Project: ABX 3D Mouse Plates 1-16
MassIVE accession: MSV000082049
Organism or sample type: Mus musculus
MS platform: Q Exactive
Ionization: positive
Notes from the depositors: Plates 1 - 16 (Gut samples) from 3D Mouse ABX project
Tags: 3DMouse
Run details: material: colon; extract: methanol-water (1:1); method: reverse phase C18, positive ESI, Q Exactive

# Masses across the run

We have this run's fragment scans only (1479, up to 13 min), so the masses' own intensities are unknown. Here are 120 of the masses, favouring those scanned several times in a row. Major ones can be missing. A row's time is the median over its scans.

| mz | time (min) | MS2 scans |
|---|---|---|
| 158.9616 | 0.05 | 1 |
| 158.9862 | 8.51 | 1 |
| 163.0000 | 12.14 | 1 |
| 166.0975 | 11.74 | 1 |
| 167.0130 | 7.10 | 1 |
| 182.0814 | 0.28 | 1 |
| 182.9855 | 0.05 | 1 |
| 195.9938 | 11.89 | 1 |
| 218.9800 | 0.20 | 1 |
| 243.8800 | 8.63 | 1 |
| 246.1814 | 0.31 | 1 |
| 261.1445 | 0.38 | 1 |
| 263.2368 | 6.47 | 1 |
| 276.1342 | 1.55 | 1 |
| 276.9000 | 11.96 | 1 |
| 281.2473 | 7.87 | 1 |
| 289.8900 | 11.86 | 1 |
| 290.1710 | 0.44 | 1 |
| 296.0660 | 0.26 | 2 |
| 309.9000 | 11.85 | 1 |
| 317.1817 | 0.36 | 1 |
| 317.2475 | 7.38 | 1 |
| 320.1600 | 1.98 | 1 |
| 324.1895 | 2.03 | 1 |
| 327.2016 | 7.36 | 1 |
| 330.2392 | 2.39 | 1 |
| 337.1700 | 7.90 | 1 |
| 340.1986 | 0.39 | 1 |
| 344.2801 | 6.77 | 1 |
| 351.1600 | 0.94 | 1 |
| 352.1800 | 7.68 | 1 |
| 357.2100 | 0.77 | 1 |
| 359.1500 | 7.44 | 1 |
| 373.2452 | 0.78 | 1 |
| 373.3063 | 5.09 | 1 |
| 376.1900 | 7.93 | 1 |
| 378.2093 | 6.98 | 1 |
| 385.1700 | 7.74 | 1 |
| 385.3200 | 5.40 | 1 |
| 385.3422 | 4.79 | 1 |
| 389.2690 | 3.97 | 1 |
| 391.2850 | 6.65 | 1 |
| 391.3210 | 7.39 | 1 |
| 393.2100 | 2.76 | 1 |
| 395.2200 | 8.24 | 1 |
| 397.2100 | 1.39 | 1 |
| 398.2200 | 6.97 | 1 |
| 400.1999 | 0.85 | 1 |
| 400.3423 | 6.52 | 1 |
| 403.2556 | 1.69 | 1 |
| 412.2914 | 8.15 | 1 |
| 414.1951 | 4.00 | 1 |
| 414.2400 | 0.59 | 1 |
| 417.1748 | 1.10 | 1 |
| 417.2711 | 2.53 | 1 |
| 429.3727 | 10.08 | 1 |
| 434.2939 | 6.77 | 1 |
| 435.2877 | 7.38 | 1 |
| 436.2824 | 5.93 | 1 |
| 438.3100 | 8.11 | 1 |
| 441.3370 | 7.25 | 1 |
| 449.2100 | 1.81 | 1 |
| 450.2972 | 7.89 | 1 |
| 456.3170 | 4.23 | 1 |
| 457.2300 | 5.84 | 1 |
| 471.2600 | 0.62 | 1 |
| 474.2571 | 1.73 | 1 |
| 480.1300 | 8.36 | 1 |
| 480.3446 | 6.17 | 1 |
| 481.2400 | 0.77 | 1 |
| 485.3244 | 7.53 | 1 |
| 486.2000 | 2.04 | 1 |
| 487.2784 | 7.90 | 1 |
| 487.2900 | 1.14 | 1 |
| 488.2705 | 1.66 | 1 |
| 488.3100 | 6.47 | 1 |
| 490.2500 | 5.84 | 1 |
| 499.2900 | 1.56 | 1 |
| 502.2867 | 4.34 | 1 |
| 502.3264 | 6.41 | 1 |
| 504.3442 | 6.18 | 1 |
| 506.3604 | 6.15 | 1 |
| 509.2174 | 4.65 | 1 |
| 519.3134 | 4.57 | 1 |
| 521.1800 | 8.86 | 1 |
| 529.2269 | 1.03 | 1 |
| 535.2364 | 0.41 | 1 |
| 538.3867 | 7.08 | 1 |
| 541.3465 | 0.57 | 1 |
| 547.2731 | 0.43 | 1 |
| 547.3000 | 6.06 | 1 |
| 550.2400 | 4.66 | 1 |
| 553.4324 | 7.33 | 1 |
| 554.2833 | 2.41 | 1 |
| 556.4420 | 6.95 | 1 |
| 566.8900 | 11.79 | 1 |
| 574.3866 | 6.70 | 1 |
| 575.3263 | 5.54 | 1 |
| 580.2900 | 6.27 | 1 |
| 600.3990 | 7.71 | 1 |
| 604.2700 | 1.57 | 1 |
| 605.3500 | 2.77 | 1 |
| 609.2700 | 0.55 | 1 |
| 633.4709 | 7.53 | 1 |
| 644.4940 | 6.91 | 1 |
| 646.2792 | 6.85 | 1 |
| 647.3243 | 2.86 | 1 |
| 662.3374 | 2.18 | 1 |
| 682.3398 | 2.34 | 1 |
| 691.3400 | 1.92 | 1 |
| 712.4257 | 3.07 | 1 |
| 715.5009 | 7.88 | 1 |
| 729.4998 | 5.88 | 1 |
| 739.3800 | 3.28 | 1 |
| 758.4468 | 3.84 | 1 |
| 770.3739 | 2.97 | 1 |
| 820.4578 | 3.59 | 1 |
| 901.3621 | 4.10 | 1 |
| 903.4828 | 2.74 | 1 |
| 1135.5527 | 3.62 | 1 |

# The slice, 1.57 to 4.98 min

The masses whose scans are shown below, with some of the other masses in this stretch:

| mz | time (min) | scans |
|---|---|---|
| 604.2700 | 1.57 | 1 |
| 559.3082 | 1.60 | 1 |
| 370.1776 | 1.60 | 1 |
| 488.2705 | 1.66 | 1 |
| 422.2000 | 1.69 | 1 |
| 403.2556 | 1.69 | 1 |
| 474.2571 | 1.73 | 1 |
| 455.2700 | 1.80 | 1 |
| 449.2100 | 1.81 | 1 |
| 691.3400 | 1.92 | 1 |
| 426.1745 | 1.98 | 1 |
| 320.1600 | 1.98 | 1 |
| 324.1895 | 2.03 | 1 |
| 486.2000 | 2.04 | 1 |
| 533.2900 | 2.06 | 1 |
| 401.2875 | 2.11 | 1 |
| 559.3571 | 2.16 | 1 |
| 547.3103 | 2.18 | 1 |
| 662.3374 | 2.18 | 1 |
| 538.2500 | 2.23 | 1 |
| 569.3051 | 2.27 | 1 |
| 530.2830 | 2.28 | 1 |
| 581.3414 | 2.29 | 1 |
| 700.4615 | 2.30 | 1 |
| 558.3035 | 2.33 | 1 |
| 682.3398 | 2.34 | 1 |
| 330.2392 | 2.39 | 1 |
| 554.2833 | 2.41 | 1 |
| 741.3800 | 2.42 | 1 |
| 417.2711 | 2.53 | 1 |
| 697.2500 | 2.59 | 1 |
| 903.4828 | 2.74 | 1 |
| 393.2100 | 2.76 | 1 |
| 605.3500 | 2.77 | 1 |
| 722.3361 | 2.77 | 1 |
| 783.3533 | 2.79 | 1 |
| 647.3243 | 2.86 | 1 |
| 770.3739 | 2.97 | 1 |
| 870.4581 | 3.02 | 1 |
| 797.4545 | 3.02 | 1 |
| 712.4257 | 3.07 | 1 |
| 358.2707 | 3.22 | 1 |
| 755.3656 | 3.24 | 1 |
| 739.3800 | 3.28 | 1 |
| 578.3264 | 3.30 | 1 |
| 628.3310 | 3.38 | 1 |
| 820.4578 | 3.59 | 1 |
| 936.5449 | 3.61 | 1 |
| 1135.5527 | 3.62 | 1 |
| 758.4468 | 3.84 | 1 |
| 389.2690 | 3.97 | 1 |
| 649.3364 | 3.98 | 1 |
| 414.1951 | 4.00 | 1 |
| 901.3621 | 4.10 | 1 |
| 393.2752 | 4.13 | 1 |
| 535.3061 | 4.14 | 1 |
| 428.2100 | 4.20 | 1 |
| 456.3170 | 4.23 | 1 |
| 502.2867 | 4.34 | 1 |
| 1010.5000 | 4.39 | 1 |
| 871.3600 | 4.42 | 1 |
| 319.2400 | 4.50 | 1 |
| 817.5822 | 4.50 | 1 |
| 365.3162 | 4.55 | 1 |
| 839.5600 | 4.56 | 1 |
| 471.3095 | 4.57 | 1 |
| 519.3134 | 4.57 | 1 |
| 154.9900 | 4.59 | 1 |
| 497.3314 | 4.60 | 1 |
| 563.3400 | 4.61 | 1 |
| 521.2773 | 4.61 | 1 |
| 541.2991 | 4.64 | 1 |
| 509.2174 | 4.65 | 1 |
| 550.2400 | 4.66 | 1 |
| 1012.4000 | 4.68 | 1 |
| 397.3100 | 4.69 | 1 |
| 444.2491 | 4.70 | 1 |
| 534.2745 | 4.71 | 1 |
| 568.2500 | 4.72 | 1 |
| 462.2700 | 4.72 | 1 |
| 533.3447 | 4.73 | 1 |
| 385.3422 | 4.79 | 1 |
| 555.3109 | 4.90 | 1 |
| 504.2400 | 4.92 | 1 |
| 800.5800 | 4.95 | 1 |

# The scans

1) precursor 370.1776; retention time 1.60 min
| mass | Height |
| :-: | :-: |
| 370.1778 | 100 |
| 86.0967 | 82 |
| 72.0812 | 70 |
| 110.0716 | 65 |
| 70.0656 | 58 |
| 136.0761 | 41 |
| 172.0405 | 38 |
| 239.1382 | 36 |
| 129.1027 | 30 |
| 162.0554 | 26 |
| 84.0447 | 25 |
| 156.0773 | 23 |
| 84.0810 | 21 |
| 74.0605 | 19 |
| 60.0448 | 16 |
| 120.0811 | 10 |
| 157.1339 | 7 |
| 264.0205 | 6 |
Small ions: 157.1339 C8H17N2O+, 136.0761 C8H10NO+, 129.1027 C6H13N2O+, 120.0811 C8H10N+, 110.0716 C5H8N3+, 86.0967 C5H12N+, 84.0810 C5H10N+, 84.0447 C4H6NO+, 74.0605 C3H8NO+, 72.0812 C4H10N+, 70.0656 C4H8N+, 60.0448 C2H6NO+. Possible markers: 136.0761 (tyrosine immonium), 110.0716 (histidine immonium), 86.0967 (leucine or isoleucine immonium).

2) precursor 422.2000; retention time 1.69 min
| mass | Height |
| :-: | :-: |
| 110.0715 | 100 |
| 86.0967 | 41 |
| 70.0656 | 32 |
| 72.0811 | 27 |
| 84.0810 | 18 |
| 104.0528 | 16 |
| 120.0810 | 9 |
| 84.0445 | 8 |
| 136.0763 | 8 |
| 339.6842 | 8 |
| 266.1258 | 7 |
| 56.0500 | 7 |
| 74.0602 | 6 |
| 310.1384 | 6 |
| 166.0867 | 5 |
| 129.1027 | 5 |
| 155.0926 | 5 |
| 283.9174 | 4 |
Small ions: 136.0763 C8H10NO+, 120.0810 C8H10N+, 110.0715 C5H8N3+, 86.0967 C5H12N+, 84.0810 C5H10N+, 84.0445 C4H6NO+, 74.0602 C3H8NO+, 72.0811 C4H10N+, 70.0656 C4H8N+, 56.0500 C3H6N+. Possible markers: 110.0715 (histidine immonium), 86.0967 (leucine or isoleucine immonium), 84.0810 (lysine or pipecolate immonium).

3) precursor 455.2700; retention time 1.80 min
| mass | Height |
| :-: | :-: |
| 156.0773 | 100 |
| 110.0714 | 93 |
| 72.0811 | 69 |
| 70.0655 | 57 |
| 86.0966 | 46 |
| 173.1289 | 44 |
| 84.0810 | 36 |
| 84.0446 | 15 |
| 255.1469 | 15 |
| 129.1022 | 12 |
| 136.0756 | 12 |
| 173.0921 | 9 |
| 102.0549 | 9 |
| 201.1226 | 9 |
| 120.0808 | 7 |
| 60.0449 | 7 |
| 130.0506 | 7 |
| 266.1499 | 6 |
Small ions: 173.1289 C8H17N2O2+, 173.0921 C7H13N2O3+, 130.0506 C5H8NO3+, 129.1022 C6H13N2O+, 120.0808 C8H10N+, 110.0714 C5H8N3+, 102.0549 C4H8NO2+, 86.0966 C5H12N+, 84.0810 C5H10N+, 84.0446 C4H6NO+, 72.0811 C4H10N+, 70.0655 C4H8N+, 60.0449 C2H6NO+. Possible markers: 110.0714 (histidine immonium), 86.0966 (leucine or isoleucine immonium), 84.0810 (lysine or pipecolate immonium).

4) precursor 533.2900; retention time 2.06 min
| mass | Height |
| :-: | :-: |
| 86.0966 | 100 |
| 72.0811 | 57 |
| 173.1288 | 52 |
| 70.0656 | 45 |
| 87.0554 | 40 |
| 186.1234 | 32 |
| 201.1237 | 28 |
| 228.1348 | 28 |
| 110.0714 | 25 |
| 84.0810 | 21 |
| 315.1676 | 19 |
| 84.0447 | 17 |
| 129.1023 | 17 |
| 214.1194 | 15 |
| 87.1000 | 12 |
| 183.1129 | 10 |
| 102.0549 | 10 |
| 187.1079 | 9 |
Small ions: 173.1288 C8H17N2O2+, 129.1023 C6H13N2O+, 110.0714 C5H8N3+, 102.0549 C4H8NO2+, 87.0554 C3H7N2O+, 86.0966 C5H12N+, 84.0810 C5H10N+, 84.0447 C4H6NO+, 72.0811 C4H10N+, 70.0656 C4H8N+. Possible markers: 110.0714 (histidine immonium), 86.0966 (leucine or isoleucine immonium), 84.0810 (lysine or pipecolate immonium). Tentative formulas, best first: C27H42N4O5P+ 0.09.

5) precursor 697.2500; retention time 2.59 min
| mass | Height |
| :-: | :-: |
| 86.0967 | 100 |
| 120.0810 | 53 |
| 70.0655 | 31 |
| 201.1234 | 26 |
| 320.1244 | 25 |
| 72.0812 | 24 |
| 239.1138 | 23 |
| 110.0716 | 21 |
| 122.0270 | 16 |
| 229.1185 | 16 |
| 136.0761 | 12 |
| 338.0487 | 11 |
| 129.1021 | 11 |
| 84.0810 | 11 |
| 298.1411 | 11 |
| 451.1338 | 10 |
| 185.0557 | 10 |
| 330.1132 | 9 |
Small ions: 136.0761 C8H10NO+, 120.0810 C8H10N+, 110.0716 C5H8N3+, 86.0967 C5H12N+, 84.0810 C5H10N+, 72.0812 C4H10N+, 70.0655 C4H8N+. Possible markers: 120.0810 (phenylalanine immonium), 110.0716 (histidine immonium), 86.0967 (leucine or isoleucine immonium). Tentative formulas, best first: C37H37N4O10+ 0.08.

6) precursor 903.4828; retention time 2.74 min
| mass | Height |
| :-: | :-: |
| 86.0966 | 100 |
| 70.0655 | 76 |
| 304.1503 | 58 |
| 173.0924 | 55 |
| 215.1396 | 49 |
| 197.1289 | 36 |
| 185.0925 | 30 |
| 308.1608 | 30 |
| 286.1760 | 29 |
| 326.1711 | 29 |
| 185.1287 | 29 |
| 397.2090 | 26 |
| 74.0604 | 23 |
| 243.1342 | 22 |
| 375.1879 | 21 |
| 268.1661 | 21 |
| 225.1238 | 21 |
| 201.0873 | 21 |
Small ions: 173.0924 C7H13N2O3+, 86.0966 C5H12N+, 74.0604 C3H8NO+, 70.0655 C4H8N+. Possible markers: 86.0966 (leucine or isoleucine immonium), 70.0655 (proline immonium).

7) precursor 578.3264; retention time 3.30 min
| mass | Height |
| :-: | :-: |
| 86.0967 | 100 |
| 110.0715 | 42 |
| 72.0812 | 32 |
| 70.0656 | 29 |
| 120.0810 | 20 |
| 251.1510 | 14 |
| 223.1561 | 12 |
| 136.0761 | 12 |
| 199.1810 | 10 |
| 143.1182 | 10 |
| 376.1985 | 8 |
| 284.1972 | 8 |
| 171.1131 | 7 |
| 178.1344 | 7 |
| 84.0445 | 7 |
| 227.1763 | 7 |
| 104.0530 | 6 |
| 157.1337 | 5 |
Small ions: 171.1131 C8H15N2O2+, 157.1337 C8H17N2O+, 143.1182 C7H15N2O+, 136.0761 C8H10NO+, 120.0810 C8H10N+, 110.0715 C5H8N3+, 86.0967 C5H12N+, 84.0445 C4H6NO+, 72.0812 C4H10N+, 70.0656 C4H8N+. Possible markers: 120.0810 (phenylalanine immonium), 110.0715 (histidine immonium), 86.0967 (leucine or isoleucine immonium). Tentative formulas, best first: C30H48N3O6S+ 0.40.

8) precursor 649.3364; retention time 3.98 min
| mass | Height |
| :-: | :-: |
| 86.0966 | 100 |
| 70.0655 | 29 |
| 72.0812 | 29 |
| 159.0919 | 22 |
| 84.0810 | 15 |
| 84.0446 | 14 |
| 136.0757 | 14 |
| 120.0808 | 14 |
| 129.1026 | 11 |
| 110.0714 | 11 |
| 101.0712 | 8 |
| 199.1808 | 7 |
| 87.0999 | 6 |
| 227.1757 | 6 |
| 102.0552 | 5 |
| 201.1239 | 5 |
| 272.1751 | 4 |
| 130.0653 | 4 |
Small ions: 159.0919 C10H11N2+, 136.0757 C8H10NO+, 129.1026 C6H13N2O+, 120.0808 C8H10N+, 110.0714 C5H8N3+, 102.0552 C4H8NO2+, 101.0712 C4H9N2O+, 86.0966 C5H12N+, 84.0810 C5H10N+, 84.0446 C4H6NO+, 72.0812 C4H10N+, 70.0655 C4H8N+. Possible markers: 159.0919 (tryptophan immonium), 86.0966 (leucine or isoleucine immonium), 70.0655 (proline immonium).

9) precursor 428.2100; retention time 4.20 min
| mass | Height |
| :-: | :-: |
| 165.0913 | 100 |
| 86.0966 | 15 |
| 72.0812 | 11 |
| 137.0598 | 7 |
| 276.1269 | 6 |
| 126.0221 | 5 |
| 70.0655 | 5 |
C21H34NO6S+; most likely C21H33NO6S as [M+H]+. No structure assigned. Confidence 0.78. Likely class: Benzopyrans.
Peak formulas, by exact mass: 70.0655 C4H8N+; 72.0812 C4H10N+; 86.0966 C5H12N+; 126.0221 C2H8NO3S+; 137.0598 C8H9O2+; 165.0913 C10H13O2+; 276.1269 C12H22NO4S+
Possible structures for C21H33NO6S [M+H]+ (probability): 0.18 Cc1c(C)c2c(c(C)c1O)CCC(C)(CCCC(C)C(=O)NCCS(=O)(=O)O)O2 (in silico); 0.82 none of these

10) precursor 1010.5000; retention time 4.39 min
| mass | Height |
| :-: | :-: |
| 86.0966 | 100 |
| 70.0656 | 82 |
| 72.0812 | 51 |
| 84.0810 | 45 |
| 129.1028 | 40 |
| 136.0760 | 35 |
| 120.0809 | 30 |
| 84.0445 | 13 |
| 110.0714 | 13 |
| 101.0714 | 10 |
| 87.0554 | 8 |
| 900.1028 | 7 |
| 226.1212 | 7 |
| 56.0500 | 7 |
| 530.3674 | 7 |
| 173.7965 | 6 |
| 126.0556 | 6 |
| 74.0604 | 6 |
Small ions: 136.0760 C8H10NO+, 129.1028 C6H13N2O+, 126.0556 C6H8NO2+, 120.0809 C8H10N+, 110.0714 C5H8N3+, 101.0714 C4H9N2O+, 87.0554 C3H7N2O+, 86.0966 C5H12N+, 84.0810 C5H10N+, 84.0445 C4H6NO+, 74.0604 C3H8NO+, 72.0812 C4H10N+, 70.0656 C4H8N+, 56.0500 C3H6N+. Possible markers: 136.0760 (tyrosine immonium), 120.0809 (phenylalanine immonium), 86.0966 (leucine or isoleucine immonium).

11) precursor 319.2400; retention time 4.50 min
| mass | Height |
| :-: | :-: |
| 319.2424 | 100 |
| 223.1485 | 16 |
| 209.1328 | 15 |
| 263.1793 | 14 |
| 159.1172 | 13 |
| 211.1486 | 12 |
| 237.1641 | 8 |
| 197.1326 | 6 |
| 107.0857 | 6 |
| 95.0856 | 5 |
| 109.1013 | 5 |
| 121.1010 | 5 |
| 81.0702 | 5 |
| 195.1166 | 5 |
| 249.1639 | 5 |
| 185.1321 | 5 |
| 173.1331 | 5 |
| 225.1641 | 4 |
Small ions: 173.1331 C13H17+, 159.1172 C12H15+, 121.1010 C9H13+, 109.1013 C8H13+, 107.0857 C8H11+, 95.0856 C7H11+, 81.0702 C6H9+.

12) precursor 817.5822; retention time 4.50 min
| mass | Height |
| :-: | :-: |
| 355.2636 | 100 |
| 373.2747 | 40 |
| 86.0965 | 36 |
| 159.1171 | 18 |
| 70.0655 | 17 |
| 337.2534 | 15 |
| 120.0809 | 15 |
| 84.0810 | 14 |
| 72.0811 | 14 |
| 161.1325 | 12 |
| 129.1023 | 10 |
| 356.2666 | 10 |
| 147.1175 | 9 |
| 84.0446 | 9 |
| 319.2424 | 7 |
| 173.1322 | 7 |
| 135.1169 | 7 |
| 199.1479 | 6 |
Small ions: 173.1322 C13H17+, 161.1325 C12H17+, 159.1171 C12H15+, 147.1175 C11H15+, 135.1169 C10H15+, 129.1023 C6H13N2O+, 120.0809 C8H10N+, 86.0965 C5H12N+, 84.0810 C5H10N+, 84.0446 C4H6NO+, 72.0811 C4H10N+, 70.0655 C4H8N+. Possible markers: 86.0965 (leucine or isoleucine immonium), 70.0655 (proline immonium).

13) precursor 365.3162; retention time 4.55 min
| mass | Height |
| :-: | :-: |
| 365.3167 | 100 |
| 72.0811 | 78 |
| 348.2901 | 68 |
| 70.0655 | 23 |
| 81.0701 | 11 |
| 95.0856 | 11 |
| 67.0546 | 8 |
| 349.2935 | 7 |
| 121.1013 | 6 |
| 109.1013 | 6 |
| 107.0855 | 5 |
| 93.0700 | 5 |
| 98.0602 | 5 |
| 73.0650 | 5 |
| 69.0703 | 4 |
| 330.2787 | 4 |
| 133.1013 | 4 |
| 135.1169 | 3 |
Tentatively the lipid FA 18:3;O amide of putrescine (C22H40N2O2, [M+H]+). Confidence 0.85.
Peak formulas, by exact mass: 67.0546 C5H7+; 69.0703 C5H9+; 70.0655 C4H8N+; 72.0811 C4H10N+; 73.0650 C4H9O+; 81.0701 C6H9+; 93.0700 C7H9+; 95.0856 C7H11+; 98.0602 C5H8NO+; 107.0855 C8H11+; 109.1013 C8H13+; 121.1013 C9H13+; 133.1013 C10H13+; 135.1169 C10H15+; 330.2787 C22H36NO+ (loss of H2O + NH3); 348.2901 C22H38NO2+ (loss of NH3); 365.3167 C22H41N2O2+ (precursor)

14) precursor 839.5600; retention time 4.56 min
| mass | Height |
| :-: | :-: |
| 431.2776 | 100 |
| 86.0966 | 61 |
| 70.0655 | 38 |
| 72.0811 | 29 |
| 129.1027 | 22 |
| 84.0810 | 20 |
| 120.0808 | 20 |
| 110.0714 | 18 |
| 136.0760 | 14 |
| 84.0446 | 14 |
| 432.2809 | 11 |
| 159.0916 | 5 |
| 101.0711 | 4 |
Small ions: 136.0760 C8H10NO+, 129.1027 C6H13N2O+, 120.0808 C8H10N+, 110.0714 C5H8N3+, 86.0966 C5H12N+, 84.0810 C5H10N+, 84.0446 C4H6NO+, 72.0811 C4H10N+, 70.0655 C4H8N+. Possible markers: 120.0808 (phenylalanine immonium), 110.0714 (histidine immonium), 86.0966 (leucine or isoleucine immonium).

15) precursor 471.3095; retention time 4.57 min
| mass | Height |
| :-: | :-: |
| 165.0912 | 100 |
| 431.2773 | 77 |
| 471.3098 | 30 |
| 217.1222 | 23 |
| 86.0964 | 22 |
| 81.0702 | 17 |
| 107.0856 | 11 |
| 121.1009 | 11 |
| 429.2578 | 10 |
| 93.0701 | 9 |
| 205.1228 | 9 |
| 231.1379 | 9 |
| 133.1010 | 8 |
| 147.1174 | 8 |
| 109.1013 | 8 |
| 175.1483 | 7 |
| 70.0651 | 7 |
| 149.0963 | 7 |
Small ions: 149.0963 C10H13O+, 147.1174 C11H15+, 133.1010 C10H13+, 121.1009 C9H13+, 109.1013 C8H13+, 107.0856 C8H11+, 93.0701 C7H9+, 86.0964 C5H12N+, 81.0702 C6H9+, 70.0651 C4H8N+. Possible markers: 86.0964 (leucine or isoleucine immonium).

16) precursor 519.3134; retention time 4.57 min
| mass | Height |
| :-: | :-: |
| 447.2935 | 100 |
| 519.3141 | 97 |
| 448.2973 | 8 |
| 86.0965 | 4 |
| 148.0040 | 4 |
[M+Na]+ of C24H48O10; best candidate, uncertain: CCCCCCCOCCOCCOCCOCCOCCOCCOCCOCCC(=O)O. Confidence 0.63.
Peak formulas, by exact mass: 447.2935 C21H44NaO8+ (loss of C3H4O2); 519.3141 C24H48NaO10+ (precursor)
Possible structures for C24H48O10 [M+Na]+ (probability): 0.63 CCCCCCCOCCOCCOCCOCCOCCOCCOCCOCCC(=O)O; 0.37 none of these

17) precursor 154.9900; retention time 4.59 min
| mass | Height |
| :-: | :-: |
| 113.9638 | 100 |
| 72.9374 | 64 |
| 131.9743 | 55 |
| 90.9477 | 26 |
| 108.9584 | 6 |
Likely inorganic or metal-containing ion. Confidence 0.80.

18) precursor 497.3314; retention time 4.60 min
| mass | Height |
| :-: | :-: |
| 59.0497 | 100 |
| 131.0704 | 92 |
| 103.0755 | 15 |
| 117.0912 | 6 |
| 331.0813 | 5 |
Appears at about the same time as scan 16, and the two masses fit one molecule, C24H48O10, as [M+Na]+ there and [M+H]+ here. That would make the ion C24H49O10+.
Peak formulas, by exact mass: 59.0497 C3H7O+; 103.0755 C5H11O2+; 117.0912 C6H13O2+; 131.0704 C6H11O3+
Possible structures for C24H48O10 [M+H]+ (probability): 0.18 CC(O)COC(C)COC(C)COC(C)COC(C)COC(C)COC(C)COC(C)C(=O)O (in silico); 0.05 CC(O)COC(C)COC(C)COC(C)C(=O)OC(C)COC(C)COC(C)COC(C)CO; 0.04 CC(O)COC(C)COC(C)COC(C)COC(C)COC(C)COC(C)COCCC(=O)O; 0.73 none of these

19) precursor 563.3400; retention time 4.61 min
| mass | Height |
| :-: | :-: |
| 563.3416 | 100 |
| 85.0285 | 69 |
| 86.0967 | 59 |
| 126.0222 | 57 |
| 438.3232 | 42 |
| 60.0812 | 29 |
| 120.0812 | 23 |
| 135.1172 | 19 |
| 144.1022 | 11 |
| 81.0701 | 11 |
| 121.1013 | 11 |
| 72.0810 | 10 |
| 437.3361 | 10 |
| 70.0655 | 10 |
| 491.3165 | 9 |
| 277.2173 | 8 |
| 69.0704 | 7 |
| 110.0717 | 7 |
Small ions: 144.1022 C7H14NO2+, 135.1172 C10H15+, 121.1013 C9H13+, 120.0812 C8H10N+, 86.0967 C5H12N+, 85.0285 C4H5O2+, 81.0701 C6H9+, 72.0810 C4H10N+, 70.0655 C4H8N+, 69.0704 C5H9+, 60.0812 C3H10N+. Possible markers: 120.0812 (phenylalanine immonium), 86.0967 (leucine or isoleucine immonium), 85.0285 (the acylcarnitine marker).

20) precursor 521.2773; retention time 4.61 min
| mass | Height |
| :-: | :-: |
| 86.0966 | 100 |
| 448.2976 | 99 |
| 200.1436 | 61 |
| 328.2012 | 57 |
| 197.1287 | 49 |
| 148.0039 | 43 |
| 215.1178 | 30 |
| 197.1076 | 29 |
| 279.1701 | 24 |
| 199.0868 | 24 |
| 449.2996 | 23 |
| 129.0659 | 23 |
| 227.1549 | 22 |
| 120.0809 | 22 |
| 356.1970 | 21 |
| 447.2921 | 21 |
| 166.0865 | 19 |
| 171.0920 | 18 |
Small ions: 171.0920 C11H11N2+, 129.0659 C5H9N2O2+, 120.0809 C8H10N+, 86.0966 C5H12N+. Possible markers: 120.0809 (phenylalanine immonium), 86.0966 (leucine or isoleucine immonium).

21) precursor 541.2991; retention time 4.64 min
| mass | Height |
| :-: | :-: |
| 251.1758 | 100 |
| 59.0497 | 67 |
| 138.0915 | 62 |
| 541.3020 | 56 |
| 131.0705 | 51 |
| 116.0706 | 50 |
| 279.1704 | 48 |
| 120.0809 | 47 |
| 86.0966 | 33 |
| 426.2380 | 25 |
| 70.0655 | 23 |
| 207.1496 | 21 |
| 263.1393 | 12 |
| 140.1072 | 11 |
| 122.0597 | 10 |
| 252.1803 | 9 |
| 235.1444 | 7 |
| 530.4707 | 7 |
C29H41N4O6+; most likely C29H40N4O6 as [M+H]+. No structure assigned. Confidence 0.73.
Peak formulas, by exact mass: 59.0497 C3H7O+; 70.0655 C4H8N+; 86.0966 C5H12N+; 116.0706 C5H10NO2+; 120.0809 C8H10N+; 122.0597 C7H8NO+; 131.0705 C6H11O3+; 138.0915 C8H12NO+; 140.1072 C8H14NO+; 207.1496 C12H19N2O+; 235.1444 C13H19N2O2+; 251.1758 C14H23N2O2+; 263.1393 C14H19N2O3+; 279.1704 C15H23N2O3+; 426.2380 C24H32N3O4+; 541.3020 C29H41N4O6+ (precursor)

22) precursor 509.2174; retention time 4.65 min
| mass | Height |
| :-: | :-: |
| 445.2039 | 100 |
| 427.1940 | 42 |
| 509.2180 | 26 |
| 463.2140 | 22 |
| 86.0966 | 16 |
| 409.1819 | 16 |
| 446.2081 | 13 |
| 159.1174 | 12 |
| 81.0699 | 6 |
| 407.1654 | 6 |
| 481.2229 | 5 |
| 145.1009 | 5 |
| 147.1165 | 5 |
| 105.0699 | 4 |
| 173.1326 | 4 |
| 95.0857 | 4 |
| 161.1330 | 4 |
Neutral losses: CH2O2 to 463.2140. Small ions: 159.1174 C12H15+, 145.1009 C11H13+, 86.0966 C5H12N+, 81.0699 C6H9+. Possible markers: 86.0966 (leucine or isoleucine immonium).

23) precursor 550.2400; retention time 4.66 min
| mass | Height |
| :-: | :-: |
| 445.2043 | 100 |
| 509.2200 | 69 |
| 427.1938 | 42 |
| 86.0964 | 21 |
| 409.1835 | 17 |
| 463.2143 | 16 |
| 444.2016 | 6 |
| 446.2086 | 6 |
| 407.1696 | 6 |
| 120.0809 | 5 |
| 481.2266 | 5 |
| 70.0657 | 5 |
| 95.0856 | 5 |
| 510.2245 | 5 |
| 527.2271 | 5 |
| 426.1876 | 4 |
Small ions: 120.0809 C8H10N+, 86.0964 C5H12N+. Possible markers: 86.0964 (leucine or isoleucine immonium).

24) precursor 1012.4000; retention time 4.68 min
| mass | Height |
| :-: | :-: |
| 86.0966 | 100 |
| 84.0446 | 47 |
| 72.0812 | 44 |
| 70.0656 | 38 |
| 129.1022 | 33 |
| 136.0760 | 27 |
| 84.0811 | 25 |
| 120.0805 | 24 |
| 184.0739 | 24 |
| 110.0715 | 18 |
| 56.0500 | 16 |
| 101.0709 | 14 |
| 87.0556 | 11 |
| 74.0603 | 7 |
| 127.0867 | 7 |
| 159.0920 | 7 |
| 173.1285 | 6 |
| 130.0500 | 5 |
Small ions: 159.0920 C10H11N2+, 136.0760 C8H10NO+, 129.1022 C6H13N2O+, 127.0867 C6H11N2O+, 120.0805 C8H10N+, 110.0715 C5H8N3+, 101.0709 C4H9N2O+, 87.0556 C3H7N2O+, 86.0966 C5H12N+, 84.0811 C5H10N+, 84.0446 C4H6NO+, 74.0603 C3H8NO+, 72.0812 C4H10N+, 70.0656 C4H8N+, 56.0500 C3H6N+. Possible markers: 136.0760 (tyrosine immonium), 120.0805 (phenylalanine immonium), 110.0715 (histidine immonium).

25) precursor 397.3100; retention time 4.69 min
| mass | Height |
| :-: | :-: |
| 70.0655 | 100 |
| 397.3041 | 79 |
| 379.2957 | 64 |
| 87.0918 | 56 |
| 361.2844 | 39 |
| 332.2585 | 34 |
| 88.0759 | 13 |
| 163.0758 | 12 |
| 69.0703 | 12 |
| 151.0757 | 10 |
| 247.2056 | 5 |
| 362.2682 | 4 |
Small ions: 88.0759 C4H10NO+, 87.0918 C4H11N2+, 70.0655 C4H8N+, 69.0703 C5H9+. Possible markers: 70.0655 (proline immonium).

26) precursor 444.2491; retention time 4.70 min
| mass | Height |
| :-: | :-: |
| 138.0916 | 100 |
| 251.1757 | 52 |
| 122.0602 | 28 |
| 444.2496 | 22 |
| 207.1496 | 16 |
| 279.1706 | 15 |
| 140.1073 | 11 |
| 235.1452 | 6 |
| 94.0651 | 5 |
Tentative formulas, best first: C24H34N3O5+ 0.80. If right, neutral C24H33N3O5, [M+H]+. Under C24H34N3O5+: fragment formulas: 279.1706 C15H23N2O3+, 251.1757 C14H23N2O2+, 235.1452 C13H19N2O2+, 207.1496 C12H19N2O+, 140.1073 C8H14NO+, 138.0916 C8H12NO+, 122.0602 C7H8NO+, 94.0651 C6H8N+.

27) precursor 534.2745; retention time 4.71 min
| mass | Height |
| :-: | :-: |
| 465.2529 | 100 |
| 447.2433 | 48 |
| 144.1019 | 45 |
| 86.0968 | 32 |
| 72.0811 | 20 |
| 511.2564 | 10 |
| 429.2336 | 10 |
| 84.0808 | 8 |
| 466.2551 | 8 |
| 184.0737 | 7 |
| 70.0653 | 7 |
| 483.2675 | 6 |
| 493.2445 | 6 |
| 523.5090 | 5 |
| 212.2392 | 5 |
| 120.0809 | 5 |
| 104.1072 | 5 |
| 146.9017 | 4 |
Small ions: 144.1019 C7H14NO2+, 86.0968 C5H12N+, 84.0808 C5H10N+, 72.0811 C4H10N+, 70.0653 C4H8N+.

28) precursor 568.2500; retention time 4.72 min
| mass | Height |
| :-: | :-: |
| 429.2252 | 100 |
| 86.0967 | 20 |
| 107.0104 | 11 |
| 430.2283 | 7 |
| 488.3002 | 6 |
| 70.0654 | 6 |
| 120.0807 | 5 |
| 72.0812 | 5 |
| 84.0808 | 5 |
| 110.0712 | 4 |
Small ions: 120.0807 C8H10N+, 86.0967 C5H12N+, 70.0654 C4H8N+. Possible markers: 86.0967 (leucine or isoleucine immonium).

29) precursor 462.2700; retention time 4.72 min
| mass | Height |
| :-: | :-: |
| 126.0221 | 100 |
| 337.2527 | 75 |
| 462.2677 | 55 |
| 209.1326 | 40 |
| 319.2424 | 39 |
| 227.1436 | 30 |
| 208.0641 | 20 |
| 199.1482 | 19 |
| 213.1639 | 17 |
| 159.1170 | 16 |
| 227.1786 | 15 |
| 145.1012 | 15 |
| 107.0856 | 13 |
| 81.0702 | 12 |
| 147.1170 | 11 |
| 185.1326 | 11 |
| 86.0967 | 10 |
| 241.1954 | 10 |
Best ion formula, uncertain: C26H40NO4S+. Confidence 0.64.
Peak formulas, by exact mass: 81.0702 C6H9+; 86.0967 C5H12N+; 107.0856 C8H11+; 126.0221 C2H8NO3S+; 145.1012 C11H13+; 147.1170 C11H15+; 159.1170 C12H15+; 185.1326 C14H17+; 199.1482 C15H19+; 208.0641 C7H14NO4S+; 209.1326 C16H17+; 213.1639 C16H21+; 227.1436 C16H19O+; 241.1954 C18H25+; 319.2424 C24H31+; 337.2527 C24H33O+; 462.2677 C26H40NO4S+ (precursor)

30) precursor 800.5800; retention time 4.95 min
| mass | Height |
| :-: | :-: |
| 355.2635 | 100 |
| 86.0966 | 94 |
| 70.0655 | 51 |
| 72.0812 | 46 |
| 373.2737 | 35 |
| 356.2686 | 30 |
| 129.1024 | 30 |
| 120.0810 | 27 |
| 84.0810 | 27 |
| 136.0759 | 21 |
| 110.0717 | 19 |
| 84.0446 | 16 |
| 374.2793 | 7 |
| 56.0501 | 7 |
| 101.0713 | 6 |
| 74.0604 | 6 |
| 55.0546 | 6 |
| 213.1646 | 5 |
Small ions: 136.0759 C8H10NO+, 129.1024 C6H13N2O+, 120.0810 C8H10N+, 110.0717 C5H8N3+, 101.0713 C4H9N2O+, 86.0966 C5H12N+, 84.0810 C5H10N+, 84.0446 C4H6NO+, 74.0604 C3H8NO+, 72.0812 C4H10N+, 70.0655 C4H8N+, 56.0501 C3H6N+, 55.0546 C4H7+. Possible markers: 136.0759 (tyrosine immonium), 120.0810 (phenylalanine immonium), 110.0717 (histidine immonium).

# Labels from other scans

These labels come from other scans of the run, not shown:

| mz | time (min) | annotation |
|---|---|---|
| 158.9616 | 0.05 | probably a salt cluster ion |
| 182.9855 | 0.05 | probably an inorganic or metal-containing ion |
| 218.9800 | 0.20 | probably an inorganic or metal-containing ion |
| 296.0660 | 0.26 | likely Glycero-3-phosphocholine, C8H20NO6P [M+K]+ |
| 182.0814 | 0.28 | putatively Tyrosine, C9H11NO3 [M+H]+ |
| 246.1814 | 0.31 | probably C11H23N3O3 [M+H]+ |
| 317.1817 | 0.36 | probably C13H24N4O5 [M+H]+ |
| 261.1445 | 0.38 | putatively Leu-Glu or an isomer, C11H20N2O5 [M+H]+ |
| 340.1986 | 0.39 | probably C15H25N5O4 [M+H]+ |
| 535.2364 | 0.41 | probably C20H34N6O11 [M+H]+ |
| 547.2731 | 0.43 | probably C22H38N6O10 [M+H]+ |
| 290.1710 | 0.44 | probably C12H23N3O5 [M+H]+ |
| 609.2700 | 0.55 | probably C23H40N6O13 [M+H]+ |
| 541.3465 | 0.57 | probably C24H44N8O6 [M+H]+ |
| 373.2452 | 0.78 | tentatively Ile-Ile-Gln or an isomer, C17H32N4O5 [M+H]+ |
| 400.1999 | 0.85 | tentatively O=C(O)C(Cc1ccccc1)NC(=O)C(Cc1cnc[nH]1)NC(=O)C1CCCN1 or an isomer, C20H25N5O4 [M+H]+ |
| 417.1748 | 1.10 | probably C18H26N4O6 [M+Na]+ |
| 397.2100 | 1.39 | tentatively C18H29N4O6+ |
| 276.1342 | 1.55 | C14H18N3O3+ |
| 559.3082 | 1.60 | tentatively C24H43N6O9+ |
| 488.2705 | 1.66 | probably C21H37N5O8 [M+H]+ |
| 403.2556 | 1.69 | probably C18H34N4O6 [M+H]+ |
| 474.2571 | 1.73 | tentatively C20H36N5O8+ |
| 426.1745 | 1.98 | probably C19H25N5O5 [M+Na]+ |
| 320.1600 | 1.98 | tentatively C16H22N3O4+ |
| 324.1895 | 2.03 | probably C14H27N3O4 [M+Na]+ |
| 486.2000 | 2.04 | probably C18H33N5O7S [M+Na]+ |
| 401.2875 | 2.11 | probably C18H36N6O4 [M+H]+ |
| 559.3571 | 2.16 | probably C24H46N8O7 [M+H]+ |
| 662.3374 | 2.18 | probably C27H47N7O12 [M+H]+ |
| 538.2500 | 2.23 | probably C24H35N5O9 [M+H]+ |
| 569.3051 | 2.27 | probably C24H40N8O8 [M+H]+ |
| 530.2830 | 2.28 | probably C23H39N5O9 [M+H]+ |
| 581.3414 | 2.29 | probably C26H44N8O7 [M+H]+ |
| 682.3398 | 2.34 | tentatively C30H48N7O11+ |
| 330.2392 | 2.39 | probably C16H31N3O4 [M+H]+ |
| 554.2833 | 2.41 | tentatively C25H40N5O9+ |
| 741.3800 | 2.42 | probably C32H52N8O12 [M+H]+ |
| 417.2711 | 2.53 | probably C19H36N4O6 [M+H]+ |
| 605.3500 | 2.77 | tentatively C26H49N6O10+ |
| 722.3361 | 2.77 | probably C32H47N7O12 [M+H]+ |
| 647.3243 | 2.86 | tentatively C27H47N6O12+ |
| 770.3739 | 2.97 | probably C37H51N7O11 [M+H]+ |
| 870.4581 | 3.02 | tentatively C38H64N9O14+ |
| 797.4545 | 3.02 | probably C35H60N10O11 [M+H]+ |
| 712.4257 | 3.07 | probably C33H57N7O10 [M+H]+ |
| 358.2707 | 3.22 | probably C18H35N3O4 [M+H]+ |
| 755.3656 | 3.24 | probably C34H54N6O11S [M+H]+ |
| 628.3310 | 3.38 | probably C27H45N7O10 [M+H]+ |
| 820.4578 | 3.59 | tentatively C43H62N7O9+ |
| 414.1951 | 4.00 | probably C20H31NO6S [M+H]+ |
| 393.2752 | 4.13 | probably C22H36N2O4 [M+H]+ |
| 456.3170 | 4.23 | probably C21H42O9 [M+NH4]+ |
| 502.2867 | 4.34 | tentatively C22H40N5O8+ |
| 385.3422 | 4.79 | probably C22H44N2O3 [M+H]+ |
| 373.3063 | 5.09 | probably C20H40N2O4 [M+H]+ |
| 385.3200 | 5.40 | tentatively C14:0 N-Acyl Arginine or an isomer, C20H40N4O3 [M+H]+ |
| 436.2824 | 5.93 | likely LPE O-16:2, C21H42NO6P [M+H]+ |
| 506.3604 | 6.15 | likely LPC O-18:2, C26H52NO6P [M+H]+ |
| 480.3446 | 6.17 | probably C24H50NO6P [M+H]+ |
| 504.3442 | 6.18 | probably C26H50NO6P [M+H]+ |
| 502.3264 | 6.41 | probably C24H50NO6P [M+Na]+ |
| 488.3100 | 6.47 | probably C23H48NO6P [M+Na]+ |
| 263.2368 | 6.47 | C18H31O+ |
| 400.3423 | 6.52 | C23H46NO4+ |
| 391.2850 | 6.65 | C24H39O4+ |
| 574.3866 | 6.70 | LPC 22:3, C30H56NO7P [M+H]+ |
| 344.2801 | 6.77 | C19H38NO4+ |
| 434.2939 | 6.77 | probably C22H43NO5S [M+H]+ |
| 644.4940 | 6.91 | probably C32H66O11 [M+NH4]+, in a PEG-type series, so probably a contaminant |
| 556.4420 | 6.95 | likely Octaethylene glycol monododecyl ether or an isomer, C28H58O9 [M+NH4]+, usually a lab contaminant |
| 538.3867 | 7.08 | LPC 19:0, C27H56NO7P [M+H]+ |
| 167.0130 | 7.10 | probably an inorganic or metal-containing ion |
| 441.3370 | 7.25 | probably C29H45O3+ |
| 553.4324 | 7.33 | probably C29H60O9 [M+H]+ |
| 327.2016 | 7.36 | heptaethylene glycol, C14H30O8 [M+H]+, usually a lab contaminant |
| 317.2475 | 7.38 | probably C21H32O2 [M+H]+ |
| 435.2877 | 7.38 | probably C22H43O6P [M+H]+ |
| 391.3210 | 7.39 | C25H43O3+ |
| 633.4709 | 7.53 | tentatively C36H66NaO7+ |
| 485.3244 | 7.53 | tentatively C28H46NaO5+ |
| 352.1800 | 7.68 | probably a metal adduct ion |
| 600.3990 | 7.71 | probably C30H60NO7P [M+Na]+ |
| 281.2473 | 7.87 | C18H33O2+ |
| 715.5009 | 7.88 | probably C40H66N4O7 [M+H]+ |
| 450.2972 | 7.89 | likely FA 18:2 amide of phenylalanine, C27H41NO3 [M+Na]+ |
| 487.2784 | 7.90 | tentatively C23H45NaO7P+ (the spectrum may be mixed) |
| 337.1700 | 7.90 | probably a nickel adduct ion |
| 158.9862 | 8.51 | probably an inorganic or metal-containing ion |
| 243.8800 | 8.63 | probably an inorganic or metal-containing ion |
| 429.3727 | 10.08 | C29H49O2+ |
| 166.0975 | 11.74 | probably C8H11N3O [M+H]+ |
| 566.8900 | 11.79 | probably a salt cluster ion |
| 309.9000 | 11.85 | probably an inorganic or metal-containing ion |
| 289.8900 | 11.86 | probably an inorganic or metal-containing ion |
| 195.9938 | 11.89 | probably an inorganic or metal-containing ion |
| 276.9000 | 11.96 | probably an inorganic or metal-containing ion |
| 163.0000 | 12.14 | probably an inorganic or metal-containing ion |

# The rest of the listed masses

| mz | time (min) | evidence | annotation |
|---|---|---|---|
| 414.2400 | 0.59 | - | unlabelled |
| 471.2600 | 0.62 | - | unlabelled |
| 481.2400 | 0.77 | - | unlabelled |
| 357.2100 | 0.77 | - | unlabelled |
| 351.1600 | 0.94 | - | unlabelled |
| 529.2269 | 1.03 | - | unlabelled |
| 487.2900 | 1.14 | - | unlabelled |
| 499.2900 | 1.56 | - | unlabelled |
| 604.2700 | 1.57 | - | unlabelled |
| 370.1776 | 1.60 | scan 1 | unlabelled |
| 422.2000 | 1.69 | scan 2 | unlabelled |
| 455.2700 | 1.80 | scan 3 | unlabelled |
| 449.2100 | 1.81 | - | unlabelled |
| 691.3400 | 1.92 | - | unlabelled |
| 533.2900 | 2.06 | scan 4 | unlabelled |
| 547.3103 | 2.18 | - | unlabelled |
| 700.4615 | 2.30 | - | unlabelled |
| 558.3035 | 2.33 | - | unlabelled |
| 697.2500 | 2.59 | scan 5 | unlabelled |
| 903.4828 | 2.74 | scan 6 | unlabelled |
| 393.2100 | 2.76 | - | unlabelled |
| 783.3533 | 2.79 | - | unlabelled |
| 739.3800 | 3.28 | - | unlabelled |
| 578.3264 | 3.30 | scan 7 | unlabelled |
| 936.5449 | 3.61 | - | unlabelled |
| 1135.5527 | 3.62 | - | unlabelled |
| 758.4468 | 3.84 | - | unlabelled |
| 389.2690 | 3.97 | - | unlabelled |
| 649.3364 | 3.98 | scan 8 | unlabelled |
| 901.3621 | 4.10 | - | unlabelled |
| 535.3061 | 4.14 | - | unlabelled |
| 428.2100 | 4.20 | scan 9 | probably C21H33NO6S [M+H]+ |
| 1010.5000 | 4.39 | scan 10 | unlabelled |
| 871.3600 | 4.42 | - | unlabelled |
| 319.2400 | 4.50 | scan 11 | unlabelled |
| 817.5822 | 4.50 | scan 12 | unlabelled |
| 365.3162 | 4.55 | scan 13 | tentatively FA 18:3;O amide of putrescine, C22H40N2O2 [M+H]+ |
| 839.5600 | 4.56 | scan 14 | unlabelled |
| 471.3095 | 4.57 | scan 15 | unlabelled |
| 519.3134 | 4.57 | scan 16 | tentatively CCCCCCCOCCOCCOCCOCCOCCOCCOCCOCCC(=O)O, C24H48O10 [M+Na]+, usually a lab contaminant |
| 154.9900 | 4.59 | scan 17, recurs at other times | probably an inorganic or metal-containing ion (perhaps background, or a peak's tail) |
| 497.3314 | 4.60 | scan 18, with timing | probably [M+H]+ of the molecule that gives 519.3134 (tentatively CCCCCCCOCCOCCOCCOCCOCCOCCOCCOCCC(=O)O), usually a lab contaminant |
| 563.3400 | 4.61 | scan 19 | unlabelled |
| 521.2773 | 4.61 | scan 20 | unlabelled |
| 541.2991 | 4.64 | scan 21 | probably C29H40N4O6 [M+H]+ |
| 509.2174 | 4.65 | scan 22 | unlabelled |
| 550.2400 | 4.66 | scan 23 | unlabelled |
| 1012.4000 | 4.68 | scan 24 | unlabelled |
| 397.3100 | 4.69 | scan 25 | unlabelled |
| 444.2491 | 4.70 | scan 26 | unlabelled |
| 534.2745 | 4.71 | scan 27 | unlabelled |
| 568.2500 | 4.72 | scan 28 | unlabelled |
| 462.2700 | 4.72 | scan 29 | tentatively C26H40NO4S+ |
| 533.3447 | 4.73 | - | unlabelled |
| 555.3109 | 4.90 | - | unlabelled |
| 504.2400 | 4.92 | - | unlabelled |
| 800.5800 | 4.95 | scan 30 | unlabelled |
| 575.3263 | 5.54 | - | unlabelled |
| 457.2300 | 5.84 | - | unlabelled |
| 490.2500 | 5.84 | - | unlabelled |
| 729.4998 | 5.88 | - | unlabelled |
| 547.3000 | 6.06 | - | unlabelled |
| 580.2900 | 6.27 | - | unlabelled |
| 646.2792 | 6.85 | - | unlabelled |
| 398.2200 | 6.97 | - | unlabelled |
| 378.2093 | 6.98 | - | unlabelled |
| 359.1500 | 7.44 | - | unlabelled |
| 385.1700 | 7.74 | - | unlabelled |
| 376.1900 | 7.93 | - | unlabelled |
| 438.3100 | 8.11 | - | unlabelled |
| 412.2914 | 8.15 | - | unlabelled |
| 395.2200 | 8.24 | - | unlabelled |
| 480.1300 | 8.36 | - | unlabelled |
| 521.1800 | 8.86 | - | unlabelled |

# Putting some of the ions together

- At 4.57 min, 2 masses probably come from one molecule, tentatively CCCCCCCOCCOCCOCCOCCOCCOCCOCCOCCC(=O)O (C24H48O10), usually a lab contaminant: 519.3134 [M+Na]+ and 497.3314 [M+H]+.